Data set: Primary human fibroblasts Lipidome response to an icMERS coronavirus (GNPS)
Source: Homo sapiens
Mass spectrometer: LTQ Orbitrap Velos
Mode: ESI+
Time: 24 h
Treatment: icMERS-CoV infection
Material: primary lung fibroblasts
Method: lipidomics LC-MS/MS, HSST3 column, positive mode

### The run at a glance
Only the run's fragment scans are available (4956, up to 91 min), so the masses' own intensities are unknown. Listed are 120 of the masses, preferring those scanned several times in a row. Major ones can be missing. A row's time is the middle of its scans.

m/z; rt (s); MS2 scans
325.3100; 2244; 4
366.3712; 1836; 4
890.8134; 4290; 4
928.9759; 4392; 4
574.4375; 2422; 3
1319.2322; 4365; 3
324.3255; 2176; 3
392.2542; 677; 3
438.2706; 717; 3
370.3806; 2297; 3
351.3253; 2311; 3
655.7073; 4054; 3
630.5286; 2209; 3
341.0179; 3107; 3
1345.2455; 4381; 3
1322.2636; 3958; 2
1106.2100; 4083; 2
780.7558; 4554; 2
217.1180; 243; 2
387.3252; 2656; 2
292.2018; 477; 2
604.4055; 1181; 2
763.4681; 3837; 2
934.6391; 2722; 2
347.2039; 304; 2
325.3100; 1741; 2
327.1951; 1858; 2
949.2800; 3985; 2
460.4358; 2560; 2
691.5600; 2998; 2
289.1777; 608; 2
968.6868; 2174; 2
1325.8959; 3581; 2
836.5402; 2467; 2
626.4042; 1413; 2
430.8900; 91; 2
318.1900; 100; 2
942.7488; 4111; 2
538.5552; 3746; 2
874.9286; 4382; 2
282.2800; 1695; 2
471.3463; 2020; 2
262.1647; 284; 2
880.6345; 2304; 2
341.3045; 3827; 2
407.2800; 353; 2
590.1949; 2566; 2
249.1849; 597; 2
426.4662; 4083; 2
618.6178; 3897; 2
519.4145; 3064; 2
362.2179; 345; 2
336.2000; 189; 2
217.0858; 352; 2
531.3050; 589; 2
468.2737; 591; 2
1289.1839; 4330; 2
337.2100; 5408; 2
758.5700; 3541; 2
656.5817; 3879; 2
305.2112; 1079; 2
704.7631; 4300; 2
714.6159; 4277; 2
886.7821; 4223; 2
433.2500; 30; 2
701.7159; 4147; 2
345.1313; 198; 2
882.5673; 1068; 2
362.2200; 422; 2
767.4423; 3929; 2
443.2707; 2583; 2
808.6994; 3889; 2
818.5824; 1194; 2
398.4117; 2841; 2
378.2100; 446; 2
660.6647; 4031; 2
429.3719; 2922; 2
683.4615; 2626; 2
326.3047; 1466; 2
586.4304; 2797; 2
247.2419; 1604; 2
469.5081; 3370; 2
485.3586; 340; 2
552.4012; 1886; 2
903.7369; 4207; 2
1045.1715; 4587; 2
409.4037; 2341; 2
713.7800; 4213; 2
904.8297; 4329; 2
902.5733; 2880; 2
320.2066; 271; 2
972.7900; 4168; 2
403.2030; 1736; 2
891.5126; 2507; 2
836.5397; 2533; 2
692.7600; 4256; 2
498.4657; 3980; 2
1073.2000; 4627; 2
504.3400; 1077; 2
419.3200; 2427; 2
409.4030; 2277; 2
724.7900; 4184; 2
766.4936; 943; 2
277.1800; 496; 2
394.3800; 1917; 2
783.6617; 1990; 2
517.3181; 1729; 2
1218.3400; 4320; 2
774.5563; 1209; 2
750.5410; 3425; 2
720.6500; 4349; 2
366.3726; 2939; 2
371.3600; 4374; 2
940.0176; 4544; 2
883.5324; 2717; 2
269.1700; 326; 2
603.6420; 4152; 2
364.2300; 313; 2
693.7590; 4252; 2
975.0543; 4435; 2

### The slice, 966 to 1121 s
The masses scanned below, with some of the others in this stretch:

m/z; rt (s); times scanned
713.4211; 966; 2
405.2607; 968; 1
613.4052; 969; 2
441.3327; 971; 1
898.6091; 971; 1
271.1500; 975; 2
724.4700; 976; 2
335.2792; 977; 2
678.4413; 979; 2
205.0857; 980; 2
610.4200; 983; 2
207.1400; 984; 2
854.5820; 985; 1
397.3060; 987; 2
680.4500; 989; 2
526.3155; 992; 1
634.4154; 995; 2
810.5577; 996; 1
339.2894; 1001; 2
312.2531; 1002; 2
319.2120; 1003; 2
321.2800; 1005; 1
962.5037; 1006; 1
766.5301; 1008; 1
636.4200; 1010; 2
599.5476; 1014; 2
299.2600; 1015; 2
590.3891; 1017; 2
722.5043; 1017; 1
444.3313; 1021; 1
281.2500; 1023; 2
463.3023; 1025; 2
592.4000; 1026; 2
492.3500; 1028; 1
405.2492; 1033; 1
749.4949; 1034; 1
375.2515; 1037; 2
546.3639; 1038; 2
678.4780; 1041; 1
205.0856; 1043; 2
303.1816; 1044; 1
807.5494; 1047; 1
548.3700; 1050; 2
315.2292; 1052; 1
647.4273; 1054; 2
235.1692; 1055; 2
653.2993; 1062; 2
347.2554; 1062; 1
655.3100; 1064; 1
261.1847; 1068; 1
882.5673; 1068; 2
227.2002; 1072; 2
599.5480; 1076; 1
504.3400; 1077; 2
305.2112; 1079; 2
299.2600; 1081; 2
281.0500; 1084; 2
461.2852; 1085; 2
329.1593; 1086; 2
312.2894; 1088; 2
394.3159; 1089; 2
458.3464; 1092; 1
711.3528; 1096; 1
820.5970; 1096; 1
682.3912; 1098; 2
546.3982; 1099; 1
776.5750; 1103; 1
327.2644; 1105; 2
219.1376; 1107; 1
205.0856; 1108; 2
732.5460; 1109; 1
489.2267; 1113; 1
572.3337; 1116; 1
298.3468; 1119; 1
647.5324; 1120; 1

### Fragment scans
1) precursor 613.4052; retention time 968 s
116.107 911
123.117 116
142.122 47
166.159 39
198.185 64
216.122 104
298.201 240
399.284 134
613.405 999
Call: Ion C32H57N2O9+, likely [M+H]+ of C32H56N2O9; structure open. (p = 0.75).
Assigned peaks: m/z 116.107 C6H14NO+ | m/z 123.117 C9H15+ | m/z 142.122 C8H16NO+ | m/z 166.159 C11H20N+ | m/z 198.185 C12H24NO+ | m/z 216.122 C10H18NO4+ | m/z 298.201 C16H28NO4+ | m/z 399.284 C21H39N2O5+ | m/z 613.405 precursor

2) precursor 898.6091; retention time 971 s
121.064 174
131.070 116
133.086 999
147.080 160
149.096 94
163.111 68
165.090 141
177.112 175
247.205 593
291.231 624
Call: [M+NH4]+ of C45H84O16; a weak lead is CCCCCCCCCc1ccc(OCCOCCOCCOCCOCCOCCOCCOCCOCCOCCOCCOCCOCCOCCOCCO)cc1 or something close to it. (p = 0.52).
Chance of each structure for C45H84O16 [M+NH4]+: CCCCCCCCCc1ccc(OCCOCCOCCOCCOCCOCCOCCOCCOCCOCCOCCOCCOCCOCCOCCO)cc1, p=0.13 | CCCCCC(C)(CC)c1ccc(OCCOCCOCCOCCOCCOCCOCCOCCOCCOCCOCCOCCOCCOCCOCCO)cc1, p=0.04 | none of these, p=0.83
Assigned peaks: m/z 121.064 C8H9O+ | m/z 131.070 C6H11O3+ | m/z 133.086 C6H13O3+ | m/z 147.080 C10H11O+ | m/z 149.096 C10H13O+ | m/z 163.111 C11H15O+ | m/z 165.090 C10H13O2+ | m/z 177.112 C8H17O4+ | m/z 247.205 C17H27O+ | m/z 291.231 C19H31O2+

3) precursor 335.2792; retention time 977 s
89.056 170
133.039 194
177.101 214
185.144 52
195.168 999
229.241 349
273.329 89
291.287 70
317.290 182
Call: Composition C18H39O5+; not identified further. This scan alone may not settle the call. Some main peaks are unassigned, so the spectrum may be mixed.

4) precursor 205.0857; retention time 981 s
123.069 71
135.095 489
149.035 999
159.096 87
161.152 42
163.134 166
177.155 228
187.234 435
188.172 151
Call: Composition C12H13O3+; not identified further. This scan alone may not settle the call. Some main peaks are unassigned, so the spectrum may be mixed.

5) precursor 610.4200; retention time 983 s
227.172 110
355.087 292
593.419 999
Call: Likely siloxane background ion. This scan alone may not settle the call. (p = 0.93)

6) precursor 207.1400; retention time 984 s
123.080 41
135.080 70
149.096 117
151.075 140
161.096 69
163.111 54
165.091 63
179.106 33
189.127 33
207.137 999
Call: Ion C13H19O2+, likely [M+H]+ of C13H18O2; structure open. (p = 0.75).
Assigned peaks: m/z 123.080 C8H11O+ loss of C5H8O | m/z 135.080 C9H11O+ loss of C4H8O | m/z 149.096 C10H13O+ loss of C3H6O | m/z 151.075 C9H11O2+ loss of C4H8 | m/z 161.096 C11H13O+ loss of C2H6O | m/z 163.111 C11H15O+ loss of C2H4O | m/z 165.091 C10H13O2+ loss of C3H6 | m/z 179.106 C11H15O2+ loss of C2H4 | m/z 189.127 C13H17O+ loss of H2O | m/z 207.137 precursor

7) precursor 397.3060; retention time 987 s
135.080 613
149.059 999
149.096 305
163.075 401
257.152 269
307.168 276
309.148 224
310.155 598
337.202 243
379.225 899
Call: No confident match or formula.

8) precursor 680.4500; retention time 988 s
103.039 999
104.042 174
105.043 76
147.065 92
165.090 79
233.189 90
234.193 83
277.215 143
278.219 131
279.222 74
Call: Ion formula probably C34H64NO12+. The selected precursor is its M+2 isotope peak. (p = 0.60)

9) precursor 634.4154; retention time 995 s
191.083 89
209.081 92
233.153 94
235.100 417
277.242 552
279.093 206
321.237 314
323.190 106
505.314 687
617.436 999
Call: Composition C32H60NO11+; not identified further. This scan alone may not settle the call.

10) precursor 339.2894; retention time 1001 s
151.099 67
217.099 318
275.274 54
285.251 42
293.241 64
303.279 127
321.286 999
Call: Composition C21H39O3+; not identified further. This scan alone may not settle the call. Some main peaks are unassigned, so the spectrum may be mixed.

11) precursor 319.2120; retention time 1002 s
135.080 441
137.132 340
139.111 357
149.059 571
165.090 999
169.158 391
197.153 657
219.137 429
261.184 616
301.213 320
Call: Fragments with one fitting formula: 137.132 C10H17+. Tentative formulas, best first: C17H27N4O2+, score 0.16.

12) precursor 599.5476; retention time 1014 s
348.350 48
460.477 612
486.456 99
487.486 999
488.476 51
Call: Ion C35H67N8+, likely [M+H]+ of C35H66N8; structure open. This scan alone may not settle the call. (p = 0.82).
Chance of each structure for C35H66N8 [M+H]+: CC(C)(C)CC(C)(C)Nc1nc2nc(n1)N(C1CC(C)(C)NC(C)(C)C1)CCCCCCN2C1CC(C)(C)NC(C)(C)C1, p=0.20 | Cc1nc(NC2CCCCC2)nc(N(CCCCCCN(C)C2CC(C)(C)NC(C)(C)C2)C2CC(C)(C)NC(C)(C)C2)n1, p=0.05 | none of these, p=0.75
Assigned peaks: m/z 487.486 C32H61N3+•

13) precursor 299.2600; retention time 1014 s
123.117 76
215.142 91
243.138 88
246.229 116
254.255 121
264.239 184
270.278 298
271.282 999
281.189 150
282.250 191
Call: Unknown.

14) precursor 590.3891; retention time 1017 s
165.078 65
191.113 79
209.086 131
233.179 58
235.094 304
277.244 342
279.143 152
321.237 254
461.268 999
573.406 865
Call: Composition C30H56NO10+; not identified further. This scan alone may not settle the call. Some main peaks are unassigned, so the spectrum may be mixed.

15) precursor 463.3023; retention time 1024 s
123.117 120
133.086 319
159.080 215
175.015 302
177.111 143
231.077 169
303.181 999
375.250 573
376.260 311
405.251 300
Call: Ion C25H44NaO6+, likely [M+Na]+ of C25H44O6; structure open. Another ion of the same compound would help confirm this. (p = 0.77).
Assigned peaks: m/z 123.117 C9H15+ | m/z 159.080 C11H11O+ | m/z 303.181 C15H27O6+ | m/z 376.260 C23H36O4+•

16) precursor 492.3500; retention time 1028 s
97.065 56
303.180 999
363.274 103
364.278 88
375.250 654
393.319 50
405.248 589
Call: Fragments with one fitting formula: 97.065 C6H9O+. Tentative formulas, best first: C25H50NO8+, score 0.17.

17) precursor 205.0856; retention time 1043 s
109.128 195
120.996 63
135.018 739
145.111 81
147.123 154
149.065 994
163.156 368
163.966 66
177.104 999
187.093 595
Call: Ion formula probably C12H13O3+. This scan alone may not settle the call. Some main peaks are unassigned, so the spectrum may be mixed.

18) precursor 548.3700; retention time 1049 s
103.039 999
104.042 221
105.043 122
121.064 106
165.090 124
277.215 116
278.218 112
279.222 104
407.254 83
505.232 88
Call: Ion formula probably C28H55NO7P+. The call may need more than this one scan. (p = 0.56).
Assigned peaks: m/z 103.039 C4H7O3+ | m/z 121.064 C8H9O+ | m/z 165.090 C10H13O2+ | m/z 277.215 C18H29O2+ | m/z 407.254 C20H40O6P+

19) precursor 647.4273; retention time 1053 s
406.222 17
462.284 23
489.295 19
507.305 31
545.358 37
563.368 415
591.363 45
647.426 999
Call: Mass differences fit C4H8 to 591.363. Tentative formulas, best first: C36H59N2O8+, score 0.22.

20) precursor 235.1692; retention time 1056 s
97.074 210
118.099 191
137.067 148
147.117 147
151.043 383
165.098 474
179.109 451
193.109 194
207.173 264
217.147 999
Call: Composition C15H23O2+; not identified further. This scan alone may not settle the call. Some main peaks are unassigned, so the spectrum may be mixed.

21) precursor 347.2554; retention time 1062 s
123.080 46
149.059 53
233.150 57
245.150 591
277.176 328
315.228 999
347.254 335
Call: Mass differences fit CH4O to 315.228. Tentative formulas, best first: C20H36NaO3+, score 0.12.

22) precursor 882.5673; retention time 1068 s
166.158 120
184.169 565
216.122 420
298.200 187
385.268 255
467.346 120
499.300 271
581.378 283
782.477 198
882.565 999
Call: Fragments with one fitting formula: 166.158 C11H20N+.

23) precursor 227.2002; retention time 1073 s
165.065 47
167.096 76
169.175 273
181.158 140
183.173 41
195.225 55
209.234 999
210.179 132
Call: Ion formula probably C14H27O2+. Some main peaks are unassigned, so the spectrum may be mixed.

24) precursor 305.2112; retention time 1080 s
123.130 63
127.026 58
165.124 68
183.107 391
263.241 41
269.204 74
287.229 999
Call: Composition C19H29O3+; not identified further. This scan alone may not settle the call. Some main peaks are unassigned, so the spectrum may be mixed.

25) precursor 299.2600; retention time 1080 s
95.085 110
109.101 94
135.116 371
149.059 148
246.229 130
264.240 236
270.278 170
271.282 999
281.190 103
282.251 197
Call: Fragments with one fitting formula: 95.085 C7H11+.

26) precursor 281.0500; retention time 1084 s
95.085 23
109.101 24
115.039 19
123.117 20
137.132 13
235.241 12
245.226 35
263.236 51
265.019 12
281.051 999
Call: Fragments with one fitting formula: 115.039 C5H7O3+.

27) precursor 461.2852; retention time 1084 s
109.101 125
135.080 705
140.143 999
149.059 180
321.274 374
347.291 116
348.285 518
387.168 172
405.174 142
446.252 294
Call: Fragments with one fitting formula: 140.143 C9H18N+, 109.101 C8H13+. Tentative formulas, best first: C22H41N2O8+, score 0.13.

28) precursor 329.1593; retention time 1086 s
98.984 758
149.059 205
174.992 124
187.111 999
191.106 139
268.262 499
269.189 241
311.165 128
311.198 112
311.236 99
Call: Not annotated.

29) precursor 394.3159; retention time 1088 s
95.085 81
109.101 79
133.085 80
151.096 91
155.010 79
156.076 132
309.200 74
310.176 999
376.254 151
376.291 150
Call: Fragments with one fitting formula: 156.076 C6H10N3O2+, 109.101 C8H13+, 95.085 C7H11+.

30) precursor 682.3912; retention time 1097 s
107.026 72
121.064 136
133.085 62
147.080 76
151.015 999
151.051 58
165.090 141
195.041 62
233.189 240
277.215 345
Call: Tentative formulas, best first: C32H61NO12P+, score 0.13.

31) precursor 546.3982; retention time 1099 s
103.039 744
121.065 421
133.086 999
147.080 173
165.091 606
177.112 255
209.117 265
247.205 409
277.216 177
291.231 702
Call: [M+NH4]+ of C29H52O8; a weak lead is CCCCCCCCCc1ccc(OCCOCCOCCOCCOCCOCCOCCO)cc1 or something close to it. (p = 0.51).
Chance of each structure for C29H52O8 [M+NH4]+: CCCCCCCCCc1ccc(OCCOCCOCCOCCOCCOCCOCCO)cc1, p=0.11 | CCCCCCC(C)(C)c1ccc(OCCOCCOCCOCCOCCOCCOCCO)cc1, p=0.11 | none of these, p=0.78
Assigned peaks: m/z 103.039 C4H7O3+ | m/z 121.065 C8H9O+ | m/z 147.080 C10H11O+ | m/z 165.091 C10H13O2+ | m/z 209.117 C12H17O3+ | m/z 247.205 C17H27O+ | m/z 277.216 C18H29O2+ | m/z 291.231 C19H31O2+

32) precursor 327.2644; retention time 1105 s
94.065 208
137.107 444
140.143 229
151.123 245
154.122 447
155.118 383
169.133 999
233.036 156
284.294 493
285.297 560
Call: Fragments with one fitting formula: 151.123 C9H15N2+, 140.143 C9H18N+, 137.107 C8H13N2+, 94.065 C6H8N+.

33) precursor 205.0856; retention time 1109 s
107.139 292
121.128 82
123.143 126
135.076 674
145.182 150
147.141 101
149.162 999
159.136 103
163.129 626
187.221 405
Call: Composition C12H13O3+; not identified further. This scan alone may not settle the call. Some main peaks are unassigned, so the spectrum may be mixed.

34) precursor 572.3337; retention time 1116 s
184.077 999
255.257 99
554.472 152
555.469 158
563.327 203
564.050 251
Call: Ion formula probably C29H51NO8P+.

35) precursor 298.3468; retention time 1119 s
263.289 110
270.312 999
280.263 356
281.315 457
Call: Ion formula probably C20H44N+.

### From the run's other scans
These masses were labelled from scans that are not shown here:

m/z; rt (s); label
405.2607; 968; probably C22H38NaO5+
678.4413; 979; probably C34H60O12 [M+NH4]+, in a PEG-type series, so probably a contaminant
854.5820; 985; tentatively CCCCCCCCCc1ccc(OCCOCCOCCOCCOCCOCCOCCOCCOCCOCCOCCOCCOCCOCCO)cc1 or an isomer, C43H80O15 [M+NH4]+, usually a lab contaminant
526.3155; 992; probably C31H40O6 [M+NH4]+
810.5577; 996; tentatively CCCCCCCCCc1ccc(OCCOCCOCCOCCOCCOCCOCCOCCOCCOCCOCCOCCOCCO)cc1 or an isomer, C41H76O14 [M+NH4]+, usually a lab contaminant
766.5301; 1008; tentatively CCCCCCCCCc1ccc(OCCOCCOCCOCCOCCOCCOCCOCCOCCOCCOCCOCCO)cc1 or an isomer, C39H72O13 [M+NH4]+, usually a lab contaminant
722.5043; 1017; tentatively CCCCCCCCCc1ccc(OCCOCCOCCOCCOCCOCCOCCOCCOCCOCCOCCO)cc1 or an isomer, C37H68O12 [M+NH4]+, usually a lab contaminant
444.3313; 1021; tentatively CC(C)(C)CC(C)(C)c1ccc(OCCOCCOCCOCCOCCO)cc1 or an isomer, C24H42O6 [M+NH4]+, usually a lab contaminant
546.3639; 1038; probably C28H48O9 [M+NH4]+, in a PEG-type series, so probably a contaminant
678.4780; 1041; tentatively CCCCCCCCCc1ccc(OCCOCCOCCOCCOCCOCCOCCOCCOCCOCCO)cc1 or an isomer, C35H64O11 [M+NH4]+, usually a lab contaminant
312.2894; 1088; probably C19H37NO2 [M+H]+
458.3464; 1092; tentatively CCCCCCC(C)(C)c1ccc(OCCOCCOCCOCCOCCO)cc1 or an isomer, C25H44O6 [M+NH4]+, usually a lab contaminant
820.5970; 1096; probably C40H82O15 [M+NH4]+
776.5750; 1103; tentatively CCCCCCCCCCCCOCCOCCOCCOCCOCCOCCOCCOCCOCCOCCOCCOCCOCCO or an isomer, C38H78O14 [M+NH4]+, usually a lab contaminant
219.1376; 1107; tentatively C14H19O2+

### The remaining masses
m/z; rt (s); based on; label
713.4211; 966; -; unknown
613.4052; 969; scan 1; probably C32H56N2O9 [M+H]+
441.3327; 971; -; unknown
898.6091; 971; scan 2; tentatively CCCCCCCCCc1ccc(OCCOCCOCCOCCOCCOCCOCCOCCOCCOCCOCCOCCOCCOCCOCCO)cc1 or an isomer, C45H84O16 [M+NH4]+, usually a lab contaminant
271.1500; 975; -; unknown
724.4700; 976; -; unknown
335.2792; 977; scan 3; probably C18H39O5+ (the spectrum may be mixed)
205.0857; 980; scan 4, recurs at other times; probably C12H13O3+ (the spectrum may be mixed) (perhaps background, or a peak's tail)
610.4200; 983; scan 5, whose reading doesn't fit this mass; unknown
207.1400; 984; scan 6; probably C13H18O2 [M+H]+
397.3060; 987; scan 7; unknown
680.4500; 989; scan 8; perhaps an isotope peak of C34H64NO12+
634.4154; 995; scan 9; probably C32H60NO11+, in a PEG-type series, so probably a contaminant
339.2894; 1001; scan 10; probably C21H39O3+ (the spectrum may be mixed)
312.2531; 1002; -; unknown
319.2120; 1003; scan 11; unknown
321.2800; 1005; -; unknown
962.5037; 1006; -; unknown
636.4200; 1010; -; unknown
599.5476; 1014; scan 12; probably C35H66N8 [M+H]+
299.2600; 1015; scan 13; unknown
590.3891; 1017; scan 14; probably C30H56NO10+ (the spectrum may be mixed), in a PEG-type series, so probably a contaminant
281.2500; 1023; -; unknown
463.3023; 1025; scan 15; probably C25H44O6 [M+Na]+
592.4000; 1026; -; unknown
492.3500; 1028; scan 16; unknown
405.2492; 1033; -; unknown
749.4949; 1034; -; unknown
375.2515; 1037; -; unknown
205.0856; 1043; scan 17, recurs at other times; tentatively C12H13O3+ (the spectrum may be mixed) (perhaps background, or a peak's tail)
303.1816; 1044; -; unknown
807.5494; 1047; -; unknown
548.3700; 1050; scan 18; tentatively C28H55NO7P+
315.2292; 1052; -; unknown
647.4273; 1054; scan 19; unknown
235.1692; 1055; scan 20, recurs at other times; probably C15H23O2+ (the spectrum may be mixed) (perhaps background, or a peak's tail)
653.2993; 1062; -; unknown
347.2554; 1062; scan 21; unknown
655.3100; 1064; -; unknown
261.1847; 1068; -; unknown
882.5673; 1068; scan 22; unknown
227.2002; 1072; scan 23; tentatively C14H27O2+ (the spectrum may be mixed)
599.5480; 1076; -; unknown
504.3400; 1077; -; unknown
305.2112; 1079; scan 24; probably C19H29O3+ (the spectrum may be mixed)
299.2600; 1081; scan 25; unknown
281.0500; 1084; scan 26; unknown
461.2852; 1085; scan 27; unknown
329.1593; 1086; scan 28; unknown
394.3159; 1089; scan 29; unknown
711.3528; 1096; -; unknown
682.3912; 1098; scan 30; unknown
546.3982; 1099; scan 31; tentatively CCCCCCCCCc1ccc(OCCOCCOCCOCCOCCOCCOCCO)cc1 or an isomer, C29H52O8 [M+NH4]+, usually a lab contaminant
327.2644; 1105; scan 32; unknown
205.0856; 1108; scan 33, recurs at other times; probably C12H13O3+ (the spectrum may be mixed) (perhaps background, or a peak's tail)
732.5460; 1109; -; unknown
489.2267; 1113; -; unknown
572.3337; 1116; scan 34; tentatively C29H51NO8P+
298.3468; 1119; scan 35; tentatively C20H44N+
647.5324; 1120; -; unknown